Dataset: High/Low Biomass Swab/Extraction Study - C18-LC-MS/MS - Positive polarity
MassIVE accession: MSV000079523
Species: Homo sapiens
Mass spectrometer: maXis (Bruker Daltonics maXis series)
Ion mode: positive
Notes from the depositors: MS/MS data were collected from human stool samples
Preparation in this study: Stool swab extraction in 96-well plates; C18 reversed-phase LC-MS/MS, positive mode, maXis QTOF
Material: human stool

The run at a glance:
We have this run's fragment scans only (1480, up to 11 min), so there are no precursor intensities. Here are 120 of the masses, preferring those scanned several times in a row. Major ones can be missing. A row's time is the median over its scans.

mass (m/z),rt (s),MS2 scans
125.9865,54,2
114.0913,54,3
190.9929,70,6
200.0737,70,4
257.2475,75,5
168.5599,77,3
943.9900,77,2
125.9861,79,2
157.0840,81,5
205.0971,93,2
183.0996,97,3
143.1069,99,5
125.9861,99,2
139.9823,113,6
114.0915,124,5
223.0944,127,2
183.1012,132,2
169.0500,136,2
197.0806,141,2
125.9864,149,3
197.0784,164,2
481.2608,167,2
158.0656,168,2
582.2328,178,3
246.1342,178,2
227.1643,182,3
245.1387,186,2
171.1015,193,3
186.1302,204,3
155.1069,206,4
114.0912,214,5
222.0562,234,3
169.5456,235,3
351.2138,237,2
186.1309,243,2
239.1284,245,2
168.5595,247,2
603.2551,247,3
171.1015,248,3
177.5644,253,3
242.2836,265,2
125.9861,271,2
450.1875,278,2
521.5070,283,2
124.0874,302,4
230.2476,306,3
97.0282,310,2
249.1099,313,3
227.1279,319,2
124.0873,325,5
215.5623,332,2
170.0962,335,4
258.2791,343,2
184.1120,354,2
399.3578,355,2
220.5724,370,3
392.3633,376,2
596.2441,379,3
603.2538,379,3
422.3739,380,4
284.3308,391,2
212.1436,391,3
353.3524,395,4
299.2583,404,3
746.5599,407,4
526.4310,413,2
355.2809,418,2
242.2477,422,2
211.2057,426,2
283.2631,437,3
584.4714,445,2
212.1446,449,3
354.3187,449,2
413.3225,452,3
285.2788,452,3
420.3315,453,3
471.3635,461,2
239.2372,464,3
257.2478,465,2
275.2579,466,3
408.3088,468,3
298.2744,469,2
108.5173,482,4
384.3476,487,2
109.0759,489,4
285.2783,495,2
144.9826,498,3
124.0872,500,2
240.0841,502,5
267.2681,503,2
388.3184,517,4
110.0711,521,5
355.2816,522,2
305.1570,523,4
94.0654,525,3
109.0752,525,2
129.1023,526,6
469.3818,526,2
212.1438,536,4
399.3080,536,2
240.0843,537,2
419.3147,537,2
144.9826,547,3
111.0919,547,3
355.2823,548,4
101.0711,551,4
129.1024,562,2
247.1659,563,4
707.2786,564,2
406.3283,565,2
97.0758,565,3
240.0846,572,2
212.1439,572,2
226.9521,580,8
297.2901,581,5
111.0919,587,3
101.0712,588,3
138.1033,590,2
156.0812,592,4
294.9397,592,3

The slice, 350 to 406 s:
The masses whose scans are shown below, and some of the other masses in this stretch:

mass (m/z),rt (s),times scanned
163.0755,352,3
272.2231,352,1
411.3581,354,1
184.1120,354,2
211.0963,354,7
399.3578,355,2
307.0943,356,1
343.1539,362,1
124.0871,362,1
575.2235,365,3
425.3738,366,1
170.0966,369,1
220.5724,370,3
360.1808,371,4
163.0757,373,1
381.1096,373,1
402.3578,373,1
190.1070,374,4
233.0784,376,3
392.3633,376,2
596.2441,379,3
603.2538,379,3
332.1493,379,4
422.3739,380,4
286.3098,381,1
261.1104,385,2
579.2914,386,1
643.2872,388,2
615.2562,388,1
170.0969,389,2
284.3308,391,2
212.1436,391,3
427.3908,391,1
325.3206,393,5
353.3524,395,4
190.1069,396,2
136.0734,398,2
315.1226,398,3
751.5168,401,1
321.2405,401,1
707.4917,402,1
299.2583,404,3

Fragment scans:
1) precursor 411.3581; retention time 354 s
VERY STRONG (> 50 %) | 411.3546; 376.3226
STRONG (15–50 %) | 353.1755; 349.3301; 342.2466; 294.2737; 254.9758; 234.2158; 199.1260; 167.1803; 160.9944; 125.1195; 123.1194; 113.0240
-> Losses from the precursor: H2O + NH3 to 376.3226. By mass alone: 167.1803 C12H23+, 113.0240 C5H5O3+.

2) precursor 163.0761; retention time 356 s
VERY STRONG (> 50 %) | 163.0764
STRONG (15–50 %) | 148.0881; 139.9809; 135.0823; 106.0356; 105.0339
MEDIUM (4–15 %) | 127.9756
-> The ion is C10H11O2+. This scan alone may not settle the call.

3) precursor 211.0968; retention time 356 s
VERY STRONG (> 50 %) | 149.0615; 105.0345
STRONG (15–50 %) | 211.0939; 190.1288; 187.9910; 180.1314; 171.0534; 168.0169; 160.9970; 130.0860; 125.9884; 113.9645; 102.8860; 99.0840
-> Ion formula probably C11H15O4+. Much of the strong signal is not assigned to this ion.

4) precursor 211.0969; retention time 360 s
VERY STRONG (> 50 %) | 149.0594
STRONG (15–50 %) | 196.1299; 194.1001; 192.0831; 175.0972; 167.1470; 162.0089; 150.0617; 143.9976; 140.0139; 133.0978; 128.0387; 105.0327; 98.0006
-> Ion formula probably C11H15O4+. This scan alone may not settle the call. Much of the strong signal is not assigned to this ion.

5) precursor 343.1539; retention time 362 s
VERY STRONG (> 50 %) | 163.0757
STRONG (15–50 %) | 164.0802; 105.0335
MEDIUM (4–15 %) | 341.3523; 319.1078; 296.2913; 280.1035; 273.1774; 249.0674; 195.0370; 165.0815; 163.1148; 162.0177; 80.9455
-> [M+H]+ of C20H22O5; best candidate, uncertain: Di(propylene glycol) dibenzoate, CC(COCC(C)OC(=O)c1ccccc1)OC(=O)c1ccccc1. (p = 0.54).
Possible structures for C20H22O5 [M+H]+ (probability):
Di(propylene glycol) dibenzoate, CC(COCC(C)OC(=O)c1ccccc1)OC(=O)c1ccccc1 0.54
3-(3-benzoyloxypropoxy)propyl benzoate, O=C(OCCCOCCCOC(=O)c1ccccc1)c1ccccc1 0.08
2-(2-benzoyloxypropoxy)propyl benzoate, CC(COC(=O)c1ccccc1)OCC(C)OC(=O)c1ccccc1 0.07
not listed 0.31

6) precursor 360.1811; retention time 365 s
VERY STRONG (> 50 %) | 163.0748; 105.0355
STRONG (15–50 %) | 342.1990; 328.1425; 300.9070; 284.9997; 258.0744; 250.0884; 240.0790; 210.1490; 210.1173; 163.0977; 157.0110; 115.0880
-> Fragments: 258.0744 C14H12NO4+, 210.1490 C12H20NO2+, 163.0977 C7H15O4+, 163.0748 C10H11O2+. Ion formula probably C20H26NO5+. Much of the strong signal is not assigned to this ion.

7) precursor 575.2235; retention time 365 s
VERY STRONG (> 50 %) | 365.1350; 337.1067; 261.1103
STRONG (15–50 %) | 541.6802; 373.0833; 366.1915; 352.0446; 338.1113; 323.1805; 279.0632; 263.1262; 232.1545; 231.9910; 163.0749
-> Ion formula probably C31H36NaO9+. This scan alone may not settle the call. (p = 0.67)

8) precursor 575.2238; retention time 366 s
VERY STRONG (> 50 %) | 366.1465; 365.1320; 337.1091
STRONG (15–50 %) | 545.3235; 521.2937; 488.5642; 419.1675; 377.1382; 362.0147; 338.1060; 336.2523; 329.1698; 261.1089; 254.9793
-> Ion formula probably C31H36NaO9+. This scan alone may not settle the call. Much of the strong signal is not assigned to this ion.

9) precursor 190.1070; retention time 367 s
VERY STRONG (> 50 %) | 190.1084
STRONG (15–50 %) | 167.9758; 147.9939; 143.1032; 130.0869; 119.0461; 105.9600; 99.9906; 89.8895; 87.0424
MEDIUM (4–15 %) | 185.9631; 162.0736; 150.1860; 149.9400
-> Ion formula probably C8H16NO4+. This scan alone may not settle the call. Much of the strong signal is not assigned to this ion.

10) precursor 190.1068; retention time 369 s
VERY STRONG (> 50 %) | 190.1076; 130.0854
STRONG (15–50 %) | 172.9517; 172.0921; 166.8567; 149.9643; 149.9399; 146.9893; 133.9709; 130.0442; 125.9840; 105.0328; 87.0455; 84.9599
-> Ion formula probably C8H16NO4+. This scan alone may not settle the call.

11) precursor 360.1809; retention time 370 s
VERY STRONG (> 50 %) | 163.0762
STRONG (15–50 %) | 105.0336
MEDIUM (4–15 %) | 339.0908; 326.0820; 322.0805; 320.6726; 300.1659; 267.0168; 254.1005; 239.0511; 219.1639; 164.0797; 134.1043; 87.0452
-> Assigned product ions: 254.1005 C12H16NO5+, 163.0762 C10H11O2+, 105.0336 C7H5O+, 87.0452 C4H7O2+. The ion is C20H26NO5+. (p = 0.91)

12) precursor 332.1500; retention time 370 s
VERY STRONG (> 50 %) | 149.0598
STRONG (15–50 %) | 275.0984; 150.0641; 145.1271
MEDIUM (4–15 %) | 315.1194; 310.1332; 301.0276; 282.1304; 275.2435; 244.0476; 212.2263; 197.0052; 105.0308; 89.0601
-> Ion formula probably C18H22NO5+. Much of the strong signal is not assigned to this ion.

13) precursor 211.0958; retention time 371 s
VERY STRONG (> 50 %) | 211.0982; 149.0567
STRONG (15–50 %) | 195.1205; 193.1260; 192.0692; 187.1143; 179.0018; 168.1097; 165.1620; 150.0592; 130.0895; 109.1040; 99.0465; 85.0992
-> Ion formula probably C11H15O4+. This scan alone may not settle the call. Much of the strong signal is not assigned to this ion.

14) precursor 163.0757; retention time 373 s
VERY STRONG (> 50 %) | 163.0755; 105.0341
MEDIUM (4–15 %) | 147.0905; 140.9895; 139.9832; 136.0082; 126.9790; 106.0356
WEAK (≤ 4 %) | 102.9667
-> Ion C10H11O2+, likely [M+H]+ of C10H10O2; structure open. (p = 0.96).
Possible structures for C10H10O2 [M+H]+ (probability):
Benzoylacetone, CC(=O)CC(=O)c1ccccc1 0.25
1-(7-methoxycyclohepta-1,3,4,6-tetraen-1-yl)ethanone, COC1=CC=C=CC=C1C(C)=O 0.10
Allyl benzoate, C=CCOC(=O)c1ccccc1 0.08
not listed 0.57

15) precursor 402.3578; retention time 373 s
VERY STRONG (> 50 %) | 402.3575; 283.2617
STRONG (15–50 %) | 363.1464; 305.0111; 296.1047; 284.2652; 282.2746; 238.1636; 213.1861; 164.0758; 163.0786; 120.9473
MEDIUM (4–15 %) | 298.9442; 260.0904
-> Ion formula probably C23H48NO4+. Much of the strong signal is not assigned to this ion.

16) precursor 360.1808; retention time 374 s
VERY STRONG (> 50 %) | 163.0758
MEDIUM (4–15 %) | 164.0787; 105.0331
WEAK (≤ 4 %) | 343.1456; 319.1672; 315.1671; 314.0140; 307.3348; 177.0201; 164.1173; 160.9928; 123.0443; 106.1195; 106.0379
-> Ion formula probably C20H26NO5+. This scan alone may not settle the call. (p = 0.88)

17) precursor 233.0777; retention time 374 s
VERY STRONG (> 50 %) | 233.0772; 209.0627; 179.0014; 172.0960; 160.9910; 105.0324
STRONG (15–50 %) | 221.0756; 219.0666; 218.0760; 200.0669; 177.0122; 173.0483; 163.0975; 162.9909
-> Ion formula probably C11H14NaO4+. Another ion of the same compound would help confirm this. Much of the strong signal is not assigned to this ion.

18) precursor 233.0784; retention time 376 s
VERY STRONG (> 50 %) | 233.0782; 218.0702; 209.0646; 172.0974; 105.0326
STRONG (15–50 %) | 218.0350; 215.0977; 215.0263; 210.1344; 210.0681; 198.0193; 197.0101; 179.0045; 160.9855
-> Ion formula probably C11H14NaO4+. Another ion of the same compound would help confirm this. Much of the strong signal is not assigned to this ion.

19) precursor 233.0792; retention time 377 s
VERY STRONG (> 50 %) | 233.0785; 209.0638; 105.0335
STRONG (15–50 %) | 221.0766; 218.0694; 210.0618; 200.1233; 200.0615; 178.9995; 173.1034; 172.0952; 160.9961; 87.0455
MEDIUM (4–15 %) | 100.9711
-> Ion formula probably C11H14NaO4+. Another ion of the same compound would help confirm this. Much of the strong signal is not assigned to this ion.

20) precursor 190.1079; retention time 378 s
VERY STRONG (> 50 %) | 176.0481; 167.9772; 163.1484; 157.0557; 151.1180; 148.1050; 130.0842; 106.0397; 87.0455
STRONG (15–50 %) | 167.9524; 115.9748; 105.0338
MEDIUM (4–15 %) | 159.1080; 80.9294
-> By mass alone: 87.0455 C4H7O2+.

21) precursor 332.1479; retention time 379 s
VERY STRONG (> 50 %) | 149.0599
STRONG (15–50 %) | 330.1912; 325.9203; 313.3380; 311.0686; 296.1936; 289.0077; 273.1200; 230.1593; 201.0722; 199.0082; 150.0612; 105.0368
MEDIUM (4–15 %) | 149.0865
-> Ion formula probably C18H22NO5+. This scan alone may not settle the call. Much of the strong signal is not assigned to this ion.

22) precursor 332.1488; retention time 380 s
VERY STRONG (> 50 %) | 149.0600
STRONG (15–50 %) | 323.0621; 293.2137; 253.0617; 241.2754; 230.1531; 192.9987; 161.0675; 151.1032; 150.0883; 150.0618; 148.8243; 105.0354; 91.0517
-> Ion formula probably C18H22NO5+. This scan alone may not settle the call.

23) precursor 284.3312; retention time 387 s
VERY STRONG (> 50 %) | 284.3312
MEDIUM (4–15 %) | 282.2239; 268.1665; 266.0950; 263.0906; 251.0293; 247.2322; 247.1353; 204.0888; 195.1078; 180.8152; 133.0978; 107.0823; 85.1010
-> Ion formula probably C19H42N+.

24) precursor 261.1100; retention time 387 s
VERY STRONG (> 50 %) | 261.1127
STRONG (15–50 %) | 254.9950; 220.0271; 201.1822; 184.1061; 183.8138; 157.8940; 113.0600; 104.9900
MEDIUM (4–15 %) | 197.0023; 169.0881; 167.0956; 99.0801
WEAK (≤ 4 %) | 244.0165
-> Ion formula probably C13H18NaO4+. Another ion of the same compound would help confirm this.

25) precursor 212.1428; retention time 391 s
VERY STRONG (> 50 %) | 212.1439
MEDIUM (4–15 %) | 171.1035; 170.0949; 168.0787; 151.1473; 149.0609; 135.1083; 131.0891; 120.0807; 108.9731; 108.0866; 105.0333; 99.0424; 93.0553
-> Ion formula probably C15H18N+. This scan alone may not settle the call.

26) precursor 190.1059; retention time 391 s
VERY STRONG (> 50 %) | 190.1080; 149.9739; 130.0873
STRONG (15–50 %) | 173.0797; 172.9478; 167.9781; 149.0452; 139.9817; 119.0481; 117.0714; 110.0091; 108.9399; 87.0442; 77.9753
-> Ion formula probably C8H16NO4+. This scan alone may not settle the call. Much of the strong signal is not assigned to this ion.

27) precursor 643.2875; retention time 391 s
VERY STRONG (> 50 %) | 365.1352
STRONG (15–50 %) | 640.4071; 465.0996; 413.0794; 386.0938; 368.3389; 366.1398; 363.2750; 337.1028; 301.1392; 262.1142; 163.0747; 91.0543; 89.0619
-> Tentative formulas, best first: C29H49NaO12P+, score 0.10. By mass alone: 91.0543 C7H7+. Commonly read as 91.0543 (benzyl or tropylium), though other structures fit.

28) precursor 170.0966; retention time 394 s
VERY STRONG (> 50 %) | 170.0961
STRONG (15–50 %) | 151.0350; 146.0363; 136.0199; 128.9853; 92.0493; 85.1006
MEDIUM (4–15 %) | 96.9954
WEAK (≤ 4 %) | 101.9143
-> Ion formula probably C12H12N+. Possibly formed in the source. Much of the strong signal is not assigned to this ion.

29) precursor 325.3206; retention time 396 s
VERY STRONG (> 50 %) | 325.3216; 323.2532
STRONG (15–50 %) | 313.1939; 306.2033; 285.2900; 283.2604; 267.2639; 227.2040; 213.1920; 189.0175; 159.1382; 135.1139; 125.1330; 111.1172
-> By mass alone: 125.1330 C9H17+, 111.1172 C8H15+.

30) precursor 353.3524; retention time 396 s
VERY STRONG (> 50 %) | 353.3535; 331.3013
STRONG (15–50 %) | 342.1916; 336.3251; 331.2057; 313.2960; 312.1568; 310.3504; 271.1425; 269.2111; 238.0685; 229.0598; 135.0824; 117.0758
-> Losses from the precursor: NH3 to 336.3251.

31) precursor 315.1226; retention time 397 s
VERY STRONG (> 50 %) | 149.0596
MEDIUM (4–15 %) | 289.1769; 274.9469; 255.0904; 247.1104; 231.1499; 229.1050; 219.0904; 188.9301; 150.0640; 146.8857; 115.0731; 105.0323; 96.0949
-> Tentatively Diethylene glycol dibenzoate, O=C(OCCOCCOC(=O)c1ccccc1)c1ccccc1 or a related isomer (C18H18O5, [M+H]+). (p = 0.57).
Possible structures for C18H18O5 [M+H]+ (probability):
Diethylene glycol dibenzoate, O=C(OCCOCCOC(=O)c1ccccc1)c1ccccc1 0.43
not listed 0.57

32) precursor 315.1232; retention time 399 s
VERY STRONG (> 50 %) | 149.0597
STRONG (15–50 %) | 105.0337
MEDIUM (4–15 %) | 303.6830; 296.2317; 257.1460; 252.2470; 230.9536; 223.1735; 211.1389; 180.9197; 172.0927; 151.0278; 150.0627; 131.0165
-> Likely Diethylene glycol dibenzoate, O=C(OCCOCCOC(=O)c1ccccc1)c1ccccc1 (C18H18O5, [M+H]+). (p = 0.83).
Possible structures for C18H18O5 [M+H]+ (probability):
Diethylene glycol dibenzoate, O=C(OCCOCCOC(=O)c1ccccc1)c1ccccc1 0.83
not listed 0.17

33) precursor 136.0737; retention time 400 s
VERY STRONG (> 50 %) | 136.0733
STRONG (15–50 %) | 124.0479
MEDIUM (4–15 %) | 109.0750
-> Ion formula probably C6H11NNaO+. This scan alone may not settle the call.

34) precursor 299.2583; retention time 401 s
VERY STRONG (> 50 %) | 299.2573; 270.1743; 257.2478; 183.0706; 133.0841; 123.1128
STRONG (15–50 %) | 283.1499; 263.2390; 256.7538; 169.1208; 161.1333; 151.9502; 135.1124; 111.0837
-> Fragment formulas: 263.2390 C18H31O+, 257.2478 C16H33O2+, 161.1333 C12H17+. Ion formula probably C18H35O3+. Much of the strong signal is not assigned to this ion.

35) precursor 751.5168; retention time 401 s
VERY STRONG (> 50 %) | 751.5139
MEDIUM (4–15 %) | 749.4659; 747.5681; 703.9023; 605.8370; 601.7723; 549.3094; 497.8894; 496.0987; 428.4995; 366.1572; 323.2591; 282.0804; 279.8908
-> Ion formula probably C37H76NaO13+. Another ion of the same compound would help confirm this.

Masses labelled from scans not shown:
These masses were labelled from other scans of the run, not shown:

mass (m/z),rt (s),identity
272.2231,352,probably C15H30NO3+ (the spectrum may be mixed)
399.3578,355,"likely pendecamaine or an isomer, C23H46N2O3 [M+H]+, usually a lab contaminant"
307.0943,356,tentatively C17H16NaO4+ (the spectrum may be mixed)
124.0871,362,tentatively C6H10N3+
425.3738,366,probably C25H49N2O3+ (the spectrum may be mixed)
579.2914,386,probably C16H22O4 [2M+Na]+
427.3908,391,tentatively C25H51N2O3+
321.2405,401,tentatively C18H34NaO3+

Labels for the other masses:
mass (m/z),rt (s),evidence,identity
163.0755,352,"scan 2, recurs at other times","probably C10H11O2+ (perhaps background, or a peak's tail)"
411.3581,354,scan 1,no label
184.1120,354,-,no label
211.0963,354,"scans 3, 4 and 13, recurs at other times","tentatively C11H15O4+ (the spectrum may be mixed) (perhaps background, or a peak's tail)"
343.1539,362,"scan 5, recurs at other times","tentatively Di(propylene glycol) dibenzoate, C20H22O5 [M+H]+, usually a lab contaminant (perhaps background, or a peak's tail)"
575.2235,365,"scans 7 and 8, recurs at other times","tentatively C31H36NaO9+ (perhaps background, or a peak's tail)"
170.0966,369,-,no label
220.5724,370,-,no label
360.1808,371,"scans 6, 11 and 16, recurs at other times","tentatively C20H26NO5+ (the spectrum may be mixed) (perhaps background, or a peak's tail)"
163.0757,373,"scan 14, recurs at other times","probably C10H10O2 [M+H]+ (perhaps background, or a peak's tail)"
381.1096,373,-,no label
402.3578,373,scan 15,tentatively C23H48NO4+ (the spectrum may be mixed)
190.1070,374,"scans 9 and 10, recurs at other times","tentatively C8H16NO4+ (the spectrum may be mixed) (perhaps background, or a peak's tail)"
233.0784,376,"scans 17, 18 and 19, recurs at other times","tentatively C11H14NaO4+ (the spectrum may be mixed) (perhaps background, or a peak's tail)"
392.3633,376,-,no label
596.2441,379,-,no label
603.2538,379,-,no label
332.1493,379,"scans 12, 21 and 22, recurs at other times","tentatively C18H22NO5+ (the spectrum may be mixed) (perhaps background, or a peak's tail)"
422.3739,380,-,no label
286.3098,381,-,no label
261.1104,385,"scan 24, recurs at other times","tentatively C13H18NaO4+ (perhaps background, or a peak's tail)"
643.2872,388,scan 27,no label
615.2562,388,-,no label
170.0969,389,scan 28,tentatively C12H12N+ (the spectrum may be mixed)
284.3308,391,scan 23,tentatively C19H42N+
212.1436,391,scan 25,tentatively C15H18N+
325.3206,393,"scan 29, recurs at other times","no label (perhaps background, or a peak's tail)"
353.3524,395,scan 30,no label
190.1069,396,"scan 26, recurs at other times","tentatively C8H16NO4+ (the spectrum may be mixed) (perhaps background, or a peak's tail)"
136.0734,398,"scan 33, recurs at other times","tentatively C6H11NNaO+ (perhaps background, or a peak's tail)"
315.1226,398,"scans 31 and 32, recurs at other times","likely Diethylene glycol dibenzoate, C18H18O5 [M+H]+, usually a lab contaminant (perhaps background, or a peak's tail)"
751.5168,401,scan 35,tentatively C37H76NaO13+
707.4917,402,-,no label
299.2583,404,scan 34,tentatively C18H35O3+ (the spectrum may be mixed)